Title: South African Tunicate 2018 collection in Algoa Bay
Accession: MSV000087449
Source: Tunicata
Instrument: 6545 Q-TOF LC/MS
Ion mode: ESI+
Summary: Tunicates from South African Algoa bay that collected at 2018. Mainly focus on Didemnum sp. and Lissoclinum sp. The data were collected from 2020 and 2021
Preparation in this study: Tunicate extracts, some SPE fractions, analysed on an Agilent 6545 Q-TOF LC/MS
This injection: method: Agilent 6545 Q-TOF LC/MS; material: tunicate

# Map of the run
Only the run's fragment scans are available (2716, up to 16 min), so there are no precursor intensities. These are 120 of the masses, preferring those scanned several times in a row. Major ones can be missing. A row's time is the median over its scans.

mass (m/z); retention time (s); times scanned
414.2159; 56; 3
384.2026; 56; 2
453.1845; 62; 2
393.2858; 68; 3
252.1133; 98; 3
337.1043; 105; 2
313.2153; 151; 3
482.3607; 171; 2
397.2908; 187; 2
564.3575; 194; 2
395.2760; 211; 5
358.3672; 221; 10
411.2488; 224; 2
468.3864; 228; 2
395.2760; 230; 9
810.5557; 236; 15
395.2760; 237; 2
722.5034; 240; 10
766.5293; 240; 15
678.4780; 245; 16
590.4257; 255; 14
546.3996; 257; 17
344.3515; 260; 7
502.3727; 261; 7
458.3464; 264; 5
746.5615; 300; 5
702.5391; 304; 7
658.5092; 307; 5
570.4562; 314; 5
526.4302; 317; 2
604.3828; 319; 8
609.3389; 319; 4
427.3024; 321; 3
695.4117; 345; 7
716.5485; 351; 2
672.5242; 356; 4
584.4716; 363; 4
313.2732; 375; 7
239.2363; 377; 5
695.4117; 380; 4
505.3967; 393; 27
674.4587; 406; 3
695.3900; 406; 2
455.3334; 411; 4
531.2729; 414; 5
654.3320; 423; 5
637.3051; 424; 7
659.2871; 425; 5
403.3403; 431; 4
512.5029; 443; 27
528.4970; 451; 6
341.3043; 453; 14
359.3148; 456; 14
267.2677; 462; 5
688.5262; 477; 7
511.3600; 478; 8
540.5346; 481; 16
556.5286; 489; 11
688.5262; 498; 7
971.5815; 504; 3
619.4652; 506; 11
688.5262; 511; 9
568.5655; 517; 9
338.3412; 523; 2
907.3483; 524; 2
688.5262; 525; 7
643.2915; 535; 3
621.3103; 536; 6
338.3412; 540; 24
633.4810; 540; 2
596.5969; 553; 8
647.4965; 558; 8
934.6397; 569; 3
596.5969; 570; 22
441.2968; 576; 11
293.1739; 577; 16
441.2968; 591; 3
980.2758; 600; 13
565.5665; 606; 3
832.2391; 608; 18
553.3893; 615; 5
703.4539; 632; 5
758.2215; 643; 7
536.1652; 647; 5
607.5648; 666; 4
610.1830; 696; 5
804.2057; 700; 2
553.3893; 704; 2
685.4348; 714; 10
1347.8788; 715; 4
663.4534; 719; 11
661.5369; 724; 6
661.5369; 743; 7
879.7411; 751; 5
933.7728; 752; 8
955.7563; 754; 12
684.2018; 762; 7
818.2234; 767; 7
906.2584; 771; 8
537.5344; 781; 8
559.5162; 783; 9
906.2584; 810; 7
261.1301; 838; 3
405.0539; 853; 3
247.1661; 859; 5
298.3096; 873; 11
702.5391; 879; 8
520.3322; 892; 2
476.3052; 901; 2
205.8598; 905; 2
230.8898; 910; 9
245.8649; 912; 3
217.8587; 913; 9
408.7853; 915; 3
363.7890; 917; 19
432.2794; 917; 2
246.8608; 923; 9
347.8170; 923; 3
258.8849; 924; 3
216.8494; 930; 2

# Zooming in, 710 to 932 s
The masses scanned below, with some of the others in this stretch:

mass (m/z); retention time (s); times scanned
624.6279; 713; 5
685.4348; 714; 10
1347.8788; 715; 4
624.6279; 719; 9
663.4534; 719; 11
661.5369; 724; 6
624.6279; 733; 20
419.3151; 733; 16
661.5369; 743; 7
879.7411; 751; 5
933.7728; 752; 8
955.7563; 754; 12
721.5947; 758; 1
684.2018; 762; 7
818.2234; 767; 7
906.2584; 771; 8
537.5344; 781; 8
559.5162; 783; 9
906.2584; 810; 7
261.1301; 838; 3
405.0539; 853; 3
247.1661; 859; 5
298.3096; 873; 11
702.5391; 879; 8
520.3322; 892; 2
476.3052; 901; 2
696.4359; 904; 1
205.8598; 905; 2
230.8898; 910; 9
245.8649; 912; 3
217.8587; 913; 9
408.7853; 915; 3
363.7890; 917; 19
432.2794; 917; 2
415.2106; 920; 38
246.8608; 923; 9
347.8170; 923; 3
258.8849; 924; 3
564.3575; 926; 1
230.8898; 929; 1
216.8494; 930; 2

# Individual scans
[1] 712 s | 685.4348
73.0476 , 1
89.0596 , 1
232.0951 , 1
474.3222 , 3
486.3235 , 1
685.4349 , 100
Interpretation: Ion C42H63NaO4P+, likely [M+Na]+ of C42H63O4P; structure open. Estimated probability 0.91. Class: Organic phosphoric acids and derivatives. Another ion of the same compound would help confirm this.
Peaks:
- m/z 685.4349 C42H63NaO4P+ (precursor)
- m/z 474.3222 C27H48NaO3P+•

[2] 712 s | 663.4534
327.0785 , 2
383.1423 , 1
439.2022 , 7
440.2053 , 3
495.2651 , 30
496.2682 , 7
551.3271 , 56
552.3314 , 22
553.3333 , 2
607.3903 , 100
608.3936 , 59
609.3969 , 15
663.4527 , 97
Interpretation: Tris(2,4-di-tert-butylphenyl)phosphate, C42H63O4P, [M+H]+, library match (level 2). SMILES CC(C)(C)c1ccc(OP(=O)(Oc2ccc(C(C)(C)C)cc2C(C)(C)C)Oc2ccc(C(C)(C)C)cc2C(C)(C)C)c(C(C)(C)C)c1. Class: Organic phosphoric acids and derivatives.
Peaks:
- m/z 663.4527 C42H64O4P+ (precursor)
- m/z 607.3903 C38H56O4P+ (C4H8 lost)
- m/z 551.3271 C34H48O4P+
- m/z 495.2651 C30H40O4P+
- m/z 439.2022 C26H32O4P+
- m/z 383.1423 C22H24O4P+

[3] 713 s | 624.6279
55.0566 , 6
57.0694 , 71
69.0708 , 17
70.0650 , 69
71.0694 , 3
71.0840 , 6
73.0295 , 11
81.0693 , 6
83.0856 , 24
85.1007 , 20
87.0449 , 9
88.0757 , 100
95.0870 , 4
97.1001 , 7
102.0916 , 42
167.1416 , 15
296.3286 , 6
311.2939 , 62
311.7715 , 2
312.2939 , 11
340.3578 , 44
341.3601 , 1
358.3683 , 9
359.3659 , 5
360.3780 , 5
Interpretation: Ion formula C40H82NO3+; adduct and structure open. Estimated probability 0.99. Class: Fatty Acyls.
Peaks:
- m/z 358.3683 C22H48NO2+
- m/z 340.3578 C22H46NO+
- m/z 311.2939 C20H39O2+
- m/z 102.0916 C5H12NO+
- m/z 88.0757 C4H10NO+
- m/z 87.0449 C4H7O2+
- m/z 85.1007 C6H13+
- m/z 83.0856 C6H11+
- m/z 81.0693 C6H9+
- m/z 70.0650 C4H8N+
- m/z 69.0708 C5H9+
- m/z 57.0694 C4H9+
Ranked candidates for C40H81NO3 [M+H]+:
- 0.48 2-[2-hydroxyethyl(octadecyl)amino]ethyl octadecanoate, CCCCCCCCCCCCCCCCCCN(CCO)CCOC(=O)CCCCCCCCCCCCCCCCC
- 0.52 other

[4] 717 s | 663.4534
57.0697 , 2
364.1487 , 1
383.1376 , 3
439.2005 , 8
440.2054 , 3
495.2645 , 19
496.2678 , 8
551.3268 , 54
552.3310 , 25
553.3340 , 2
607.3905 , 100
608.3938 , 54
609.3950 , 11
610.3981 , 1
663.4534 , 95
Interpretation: [M+H]+, C42H63O4P, CC(C)(C)c1ccc(OP(=O)(Oc2ccc(C(C)(C)C)cc2C(C)(C)C)Oc2ccc(C(C)(C)C)cc2C(C)(C)C)c(C(C)(C)C)c1, Tris(2,4-di-tert-butylphenyl)phosphate [level 2]. Belongs to Organic phosphoric acids and derivatives.
Peaks:
- m/z 663.4534 C42H64O4P+ (precursor)
- m/z 607.3905 C38H56O4P+ (C4H8 lost)
- m/z 551.3268 C34H48O4P+
- m/z 495.2645 C30H40O4P+
- m/z 439.2005 C26H32O4P+

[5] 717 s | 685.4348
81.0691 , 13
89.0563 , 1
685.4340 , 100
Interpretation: Ion formula C42H63NaO4P+; adduct and structure open. Another ion of the same compound would help confirm this. Estimated probability 0.94.
Peaks:
- m/z 685.4340 C42H63NaO4P+ (precursor)
- m/z 81.0691 C6H9+

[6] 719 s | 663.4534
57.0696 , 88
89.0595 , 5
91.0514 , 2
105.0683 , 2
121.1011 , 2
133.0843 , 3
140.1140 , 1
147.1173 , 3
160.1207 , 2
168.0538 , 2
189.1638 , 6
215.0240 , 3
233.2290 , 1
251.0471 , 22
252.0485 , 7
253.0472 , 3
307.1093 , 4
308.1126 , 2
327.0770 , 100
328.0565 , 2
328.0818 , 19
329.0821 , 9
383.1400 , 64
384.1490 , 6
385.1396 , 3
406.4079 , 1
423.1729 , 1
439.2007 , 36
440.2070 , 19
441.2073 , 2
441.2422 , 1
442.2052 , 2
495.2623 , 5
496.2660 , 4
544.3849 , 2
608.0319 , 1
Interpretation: Ion C42H64O4P+, likely [M+H]+ of C42H63O4P; structure open. Estimated probability 0.96. Class: Organic phosphoric acids and derivatives.
Peaks:
- m/z 439.2007 C26H32O4P+
- m/z 383.1400 C22H24O4P+
- m/z 327.0770 C18H16O4P+
- m/z 307.1093 C16H20O4P+
- m/z 251.0471 C12H12O4P+
- m/z 189.1638 C14H21+
- m/z 57.0696 C4H9+
Ranked candidates for C42H63O4P [M+H]+:
- 0.46 Tris(2,4-di-tert-butylphenyl)phosphate, CC(C)(C)c1ccc(OP(=O)(Oc2ccc(C(C)(C)C)cc2C(C)(C)C)Oc2ccc(C(C)(C)C)cc2C(C)(C)C)c(C(C)(C)C)c1
- 0.05 tris[2-(2,4,4-trimethylpentan-2-yl)phenyl] phosphate, CC(C)(C)CC(C)(C)c1ccccc1OP(=O)(Oc1ccccc1C(C)(C)CC(C)(C)C)Oc1ccccc1C(C)(C)CC(C)(C)C
- 0.49 other

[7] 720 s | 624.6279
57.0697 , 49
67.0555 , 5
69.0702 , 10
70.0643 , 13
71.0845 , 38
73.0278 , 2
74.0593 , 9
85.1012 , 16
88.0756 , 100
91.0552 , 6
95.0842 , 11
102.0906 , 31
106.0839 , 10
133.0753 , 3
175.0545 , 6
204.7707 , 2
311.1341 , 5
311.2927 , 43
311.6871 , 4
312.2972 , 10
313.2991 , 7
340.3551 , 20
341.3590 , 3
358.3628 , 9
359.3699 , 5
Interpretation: Ion formula C40H82NO3+; adduct and structure open. Estimated probability 0.99. Class: Fatty Acyls.
Peaks:
- m/z 311.2927 C20H39O2+
- m/z 102.0906 C5H12NO+
- m/z 88.0756 C4H10NO+
- m/z 85.1012 C6H13+
- m/z 74.0593 C3H8NO+
- m/z 71.0845 C5H11+
- m/z 70.0643 C4H8N+
- m/z 69.0702 C5H9+
- m/z 57.0697 C4H9+
Ranked candidates for C40H81NO3 [M+H]+:
- 0.48 2-[2-hydroxyethyl(octadecyl)amino]ethyl octadecanoate, CCCCCCCCCCCCCCCCCCN(CCO)CCOC(=O)CCCCCCCCCCCCCCCCC
- 0.52 other

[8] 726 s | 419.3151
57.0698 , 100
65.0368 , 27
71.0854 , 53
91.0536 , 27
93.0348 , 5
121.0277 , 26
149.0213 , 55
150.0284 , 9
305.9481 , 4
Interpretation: Diisononyl phthalate, C26H42O4, [M+H]+, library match (level 2). SMILES CC(C)CCCCCCOC(=O)c1ccccc1C(=O)OCCCCCCC(C)C Stereochemistry is not determined. Compound class: Benzene and substituted derivatives.
Peaks:
- m/z 121.0277 C7H5O2+
- m/z 71.0854 C5H11+
- m/z 57.0698 C4H9+

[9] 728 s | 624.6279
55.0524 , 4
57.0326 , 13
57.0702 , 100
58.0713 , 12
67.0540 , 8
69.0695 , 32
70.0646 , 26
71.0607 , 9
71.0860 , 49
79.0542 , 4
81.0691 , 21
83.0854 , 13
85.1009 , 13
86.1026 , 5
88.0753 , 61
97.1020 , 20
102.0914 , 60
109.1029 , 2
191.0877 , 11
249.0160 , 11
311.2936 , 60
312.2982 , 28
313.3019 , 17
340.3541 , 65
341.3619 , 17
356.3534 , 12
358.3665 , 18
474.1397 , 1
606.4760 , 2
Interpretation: Ion formula C40H82NO3+; adduct and structure open. Estimated probability 0.99. Class: Fatty Acyls.
Peaks:
- m/z 358.3665 C22H48NO2+
- m/z 356.3534 C22H46NO2+
- m/z 311.2936 C20H39O2+
- m/z 102.0914 C5H12NO+
- m/z 97.1020 C7H13+
- m/z 88.0753 C4H10NO+
- m/z 85.1009 C6H13+
- m/z 83.0854 C6H11+
- m/z 81.0691 C6H9+
- m/z 71.0860 C5H11+
- m/z 70.0646 C4H8N+
- m/z 69.0695 C5H9+
- m/z 67.0540 C5H7+
- m/z 57.0702 C4H9+
- m/z 57.0326 C3H5O+
Ranked candidates for C40H81NO3 [M+H]+:
- 0.48 2-[2-hydroxyethyl(octadecyl)amino]ethyl octadecanoate, CCCCCCCCCCCCCCCCCCN(CCO)CCOC(=O)CCCCCCCCCCCCCCCCC
- 0.52 other

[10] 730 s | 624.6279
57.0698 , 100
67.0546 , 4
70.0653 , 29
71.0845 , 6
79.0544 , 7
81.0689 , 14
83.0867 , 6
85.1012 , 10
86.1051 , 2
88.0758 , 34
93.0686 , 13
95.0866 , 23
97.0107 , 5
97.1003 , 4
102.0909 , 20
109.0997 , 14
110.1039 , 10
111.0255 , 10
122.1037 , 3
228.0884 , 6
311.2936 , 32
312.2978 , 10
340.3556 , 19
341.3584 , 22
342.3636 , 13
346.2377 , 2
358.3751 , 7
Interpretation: Ion formula C40H82NO3+; adduct and structure open. Estimated probability 0.99. Class: Fatty Acyls.
Peaks:
- m/z 340.3556 C22H46NO+
- m/z 311.2936 C20H39O2+
- m/z 102.0909 C5H12NO+
- m/z 97.1003 C7H13+
- m/z 88.0758 C4H10NO+
- m/z 85.1012 C6H13+
- m/z 81.0689 C6H9+
- m/z 79.0544 C6H7+
- m/z 71.0845 C5H11+
- m/z 70.0653 C4H8N+
- m/z 57.0698 C4H9+
Ranked candidates for C40H81NO3 [M+H]+:
- 0.48 2-[2-hydroxyethyl(octadecyl)amino]ethyl octadecanoate, CCCCCCCCCCCCCCCCCCN(CCO)CCOC(=O)CCCCCCCCCCCCCCCCC
- 0.52 other

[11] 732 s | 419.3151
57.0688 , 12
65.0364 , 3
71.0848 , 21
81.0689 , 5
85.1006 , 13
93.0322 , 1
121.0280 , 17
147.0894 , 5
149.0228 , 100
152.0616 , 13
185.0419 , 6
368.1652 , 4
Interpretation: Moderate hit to Diisononyl phthalate, CC(C)CCCCCCOC(=O)c1ccccc1C(=O)OCCCCCCC(C)C; C26H42O4 as [M+H]+. The formula is firmer than the structure. (Benzenoids > Benzene and substituted derivatives).
Peaks:
- m/z 149.0228 C8H5O3+
- m/z 121.0280 C7H5O2+
- m/z 85.1006 C6H13+
- m/z 71.0848 C5H11+
- m/z 57.0688 C4H9+

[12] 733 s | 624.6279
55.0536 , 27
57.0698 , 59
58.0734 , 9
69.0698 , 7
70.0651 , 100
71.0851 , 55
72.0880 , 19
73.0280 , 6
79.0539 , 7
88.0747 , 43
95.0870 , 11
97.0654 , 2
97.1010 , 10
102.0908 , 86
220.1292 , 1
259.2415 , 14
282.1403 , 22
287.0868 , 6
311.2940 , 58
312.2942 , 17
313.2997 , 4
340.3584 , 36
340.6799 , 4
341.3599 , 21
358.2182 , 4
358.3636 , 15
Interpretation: Ion formula C40H82NO3+; adduct and structure open. Estimated probability 0.99. Class: Fatty Acyls.
Peaks:
- m/z 340.3584 C22H46NO+
- m/z 311.2940 C20H39O2+
- m/z 259.2415 C19H31+
- m/z 102.0908 C5H12NO+
- m/z 97.1010 C7H13+
- m/z 88.0747 C4H10NO+
- m/z 79.0539 C6H7+
- m/z 73.0280 C3H5O2+
- m/z 71.0851 C5H11+
- m/z 70.0651 C4H8N+
- m/z 69.0698 C5H9+
- m/z 57.0698 C4H9+
- m/z 55.0536 C4H7+
Ranked candidates for C40H81NO3 [M+H]+:
- 0.48 2-[2-hydroxyethyl(octadecyl)amino]ethyl octadecanoate, CCCCCCCCCCCCCCCCCCN(CCO)CCOC(=O)CCCCCCCCCCCCCCCCC
- 0.52 other

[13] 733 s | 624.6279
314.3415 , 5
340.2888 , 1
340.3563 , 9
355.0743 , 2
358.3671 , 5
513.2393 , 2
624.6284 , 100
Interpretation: Ion formula C40H82NO3+; adduct and structure open. Estimated probability 0.92.
Peaks:
- m/z 624.6284 C40H82NO3+ (precursor)
- m/z 358.3671 C22H48NO2+
- m/z 340.3563 C22H46NO+
- m/z 314.3415 C20H44NO+
Ranked candidates for C40H81NO3 [M+H]+:
- 0.16 2-[2-hydroxyethyl(octadecyl)amino]ethyl octadecanoate, CCCCCCCCCCCCCCCCCCN(CCO)CCOC(=O)CCCCCCCCCCCCCCCCC
- 0.84 other

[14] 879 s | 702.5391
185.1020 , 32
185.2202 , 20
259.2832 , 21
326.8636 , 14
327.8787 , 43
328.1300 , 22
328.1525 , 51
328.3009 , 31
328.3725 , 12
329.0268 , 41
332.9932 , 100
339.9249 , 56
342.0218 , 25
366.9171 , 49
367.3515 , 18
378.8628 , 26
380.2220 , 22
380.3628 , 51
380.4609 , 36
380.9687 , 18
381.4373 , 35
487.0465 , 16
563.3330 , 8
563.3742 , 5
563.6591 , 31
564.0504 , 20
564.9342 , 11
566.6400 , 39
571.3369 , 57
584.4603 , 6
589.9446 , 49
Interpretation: Ion formula probably C39H77NO7P+. A better scan would help confirm this. Some main peaks are unassigned, so the spectrum may be mixed.

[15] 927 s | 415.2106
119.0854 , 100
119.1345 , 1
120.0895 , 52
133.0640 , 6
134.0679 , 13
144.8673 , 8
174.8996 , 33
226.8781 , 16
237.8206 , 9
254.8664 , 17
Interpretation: Ion formula probably C24H31O6+. Some main peaks are unassigned, so the spectrum may be mixed.

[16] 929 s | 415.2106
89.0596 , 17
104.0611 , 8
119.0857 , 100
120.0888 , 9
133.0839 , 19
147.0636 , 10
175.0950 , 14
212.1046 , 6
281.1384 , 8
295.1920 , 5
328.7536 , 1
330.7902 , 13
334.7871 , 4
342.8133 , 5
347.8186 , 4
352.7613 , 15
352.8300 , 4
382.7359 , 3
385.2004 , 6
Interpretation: Ion formula C24H31O6+; adduct and structure open. A better scan would help confirm this. Estimated probability 0.93.
Peaks:
- m/z 385.2004 C23H29O5+ (CH2O lost)
- m/z 281.1384 C15H21O5+
- m/z 119.0857 C9H11+

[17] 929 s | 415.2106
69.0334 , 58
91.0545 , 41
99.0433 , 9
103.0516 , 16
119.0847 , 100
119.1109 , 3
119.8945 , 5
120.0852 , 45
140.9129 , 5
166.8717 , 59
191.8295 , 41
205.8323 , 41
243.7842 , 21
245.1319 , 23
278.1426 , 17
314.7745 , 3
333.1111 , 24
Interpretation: Ion formula probably C24H31O6+. Some main peaks are unassigned, so the spectrum may be mixed.

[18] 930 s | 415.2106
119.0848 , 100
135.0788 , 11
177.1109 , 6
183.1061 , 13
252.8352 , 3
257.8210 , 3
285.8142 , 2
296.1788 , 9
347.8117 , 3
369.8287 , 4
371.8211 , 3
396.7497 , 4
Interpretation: Ion formula C24H31O6+; adduct and structure open. A better scan would help confirm this. Estimated probability 0.93.
Peaks:
- m/z 119.0848 C9H11+

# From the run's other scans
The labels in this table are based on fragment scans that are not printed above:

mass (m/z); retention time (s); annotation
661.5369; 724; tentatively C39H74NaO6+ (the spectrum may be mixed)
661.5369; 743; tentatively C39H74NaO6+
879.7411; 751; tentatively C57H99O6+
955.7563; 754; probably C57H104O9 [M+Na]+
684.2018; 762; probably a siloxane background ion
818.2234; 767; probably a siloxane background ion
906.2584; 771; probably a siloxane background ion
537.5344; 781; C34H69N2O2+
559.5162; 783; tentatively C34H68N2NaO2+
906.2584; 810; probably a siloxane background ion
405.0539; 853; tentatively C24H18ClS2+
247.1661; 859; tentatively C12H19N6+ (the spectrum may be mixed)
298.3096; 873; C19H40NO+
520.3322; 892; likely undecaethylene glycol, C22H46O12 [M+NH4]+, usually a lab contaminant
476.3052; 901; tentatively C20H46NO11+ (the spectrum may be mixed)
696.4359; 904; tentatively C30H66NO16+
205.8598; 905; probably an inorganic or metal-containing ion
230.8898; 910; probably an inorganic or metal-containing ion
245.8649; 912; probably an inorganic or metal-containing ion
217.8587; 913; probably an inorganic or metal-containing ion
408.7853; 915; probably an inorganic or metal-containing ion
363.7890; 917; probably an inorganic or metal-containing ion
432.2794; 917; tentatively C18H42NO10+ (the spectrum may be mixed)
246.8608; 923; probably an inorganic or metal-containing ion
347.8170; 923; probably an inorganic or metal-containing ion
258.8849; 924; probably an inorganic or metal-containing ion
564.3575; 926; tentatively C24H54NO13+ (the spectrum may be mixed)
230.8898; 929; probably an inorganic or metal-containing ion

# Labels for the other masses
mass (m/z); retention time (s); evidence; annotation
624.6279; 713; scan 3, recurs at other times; C40H82NO3+ (perhaps background, or a peak's tail)
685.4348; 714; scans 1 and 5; probably C42H63O4P [M+Na]+
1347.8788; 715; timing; probably [2M+Na]+ of the molecule that gives 663.4534 (putatively Tris(2,4-di-tert-butylphenyl)phosphate), usually a lab contaminant
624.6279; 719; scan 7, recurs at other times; C40H82NO3+ (perhaps background, or a peak's tail)
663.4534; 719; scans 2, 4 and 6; putatively Tris(2,4-di-tert-butylphenyl)phosphate, C42H63O4P [M+H]+, usually a lab contaminant
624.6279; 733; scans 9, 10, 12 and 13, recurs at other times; C40H82NO3+ (perhaps background, or a peak's tail)
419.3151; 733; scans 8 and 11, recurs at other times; putatively Diisononyl phthalate or an isomer, C26H42O4 [M+H]+, usually a lab contaminant (perhaps background, or a peak's tail)
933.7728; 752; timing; probably [M+H]+ of the molecule that gives 955.7563 (C57H104O9)
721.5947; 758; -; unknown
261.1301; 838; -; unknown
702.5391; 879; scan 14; tentatively C39H77NO7P+ (the spectrum may be mixed)
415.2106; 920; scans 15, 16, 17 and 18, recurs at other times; tentatively C24H31O6+ (the spectrum may be mixed) (perhaps background, or a peak's tail)
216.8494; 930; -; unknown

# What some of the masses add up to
- At 719 s, 2 masses probably come from one molecule, putatively Tris(2,4-di-tert-butylphenyl)phosphate (C42H63O4P), usually a lab contaminant: 663.4534 [M+H]+ and 1347.8788 [2M+Na]+.
- At 754 s, 2 masses probably come from one molecule, C57H104O9: 955.7563 [M+Na]+ and 933.7728 [M+H]+.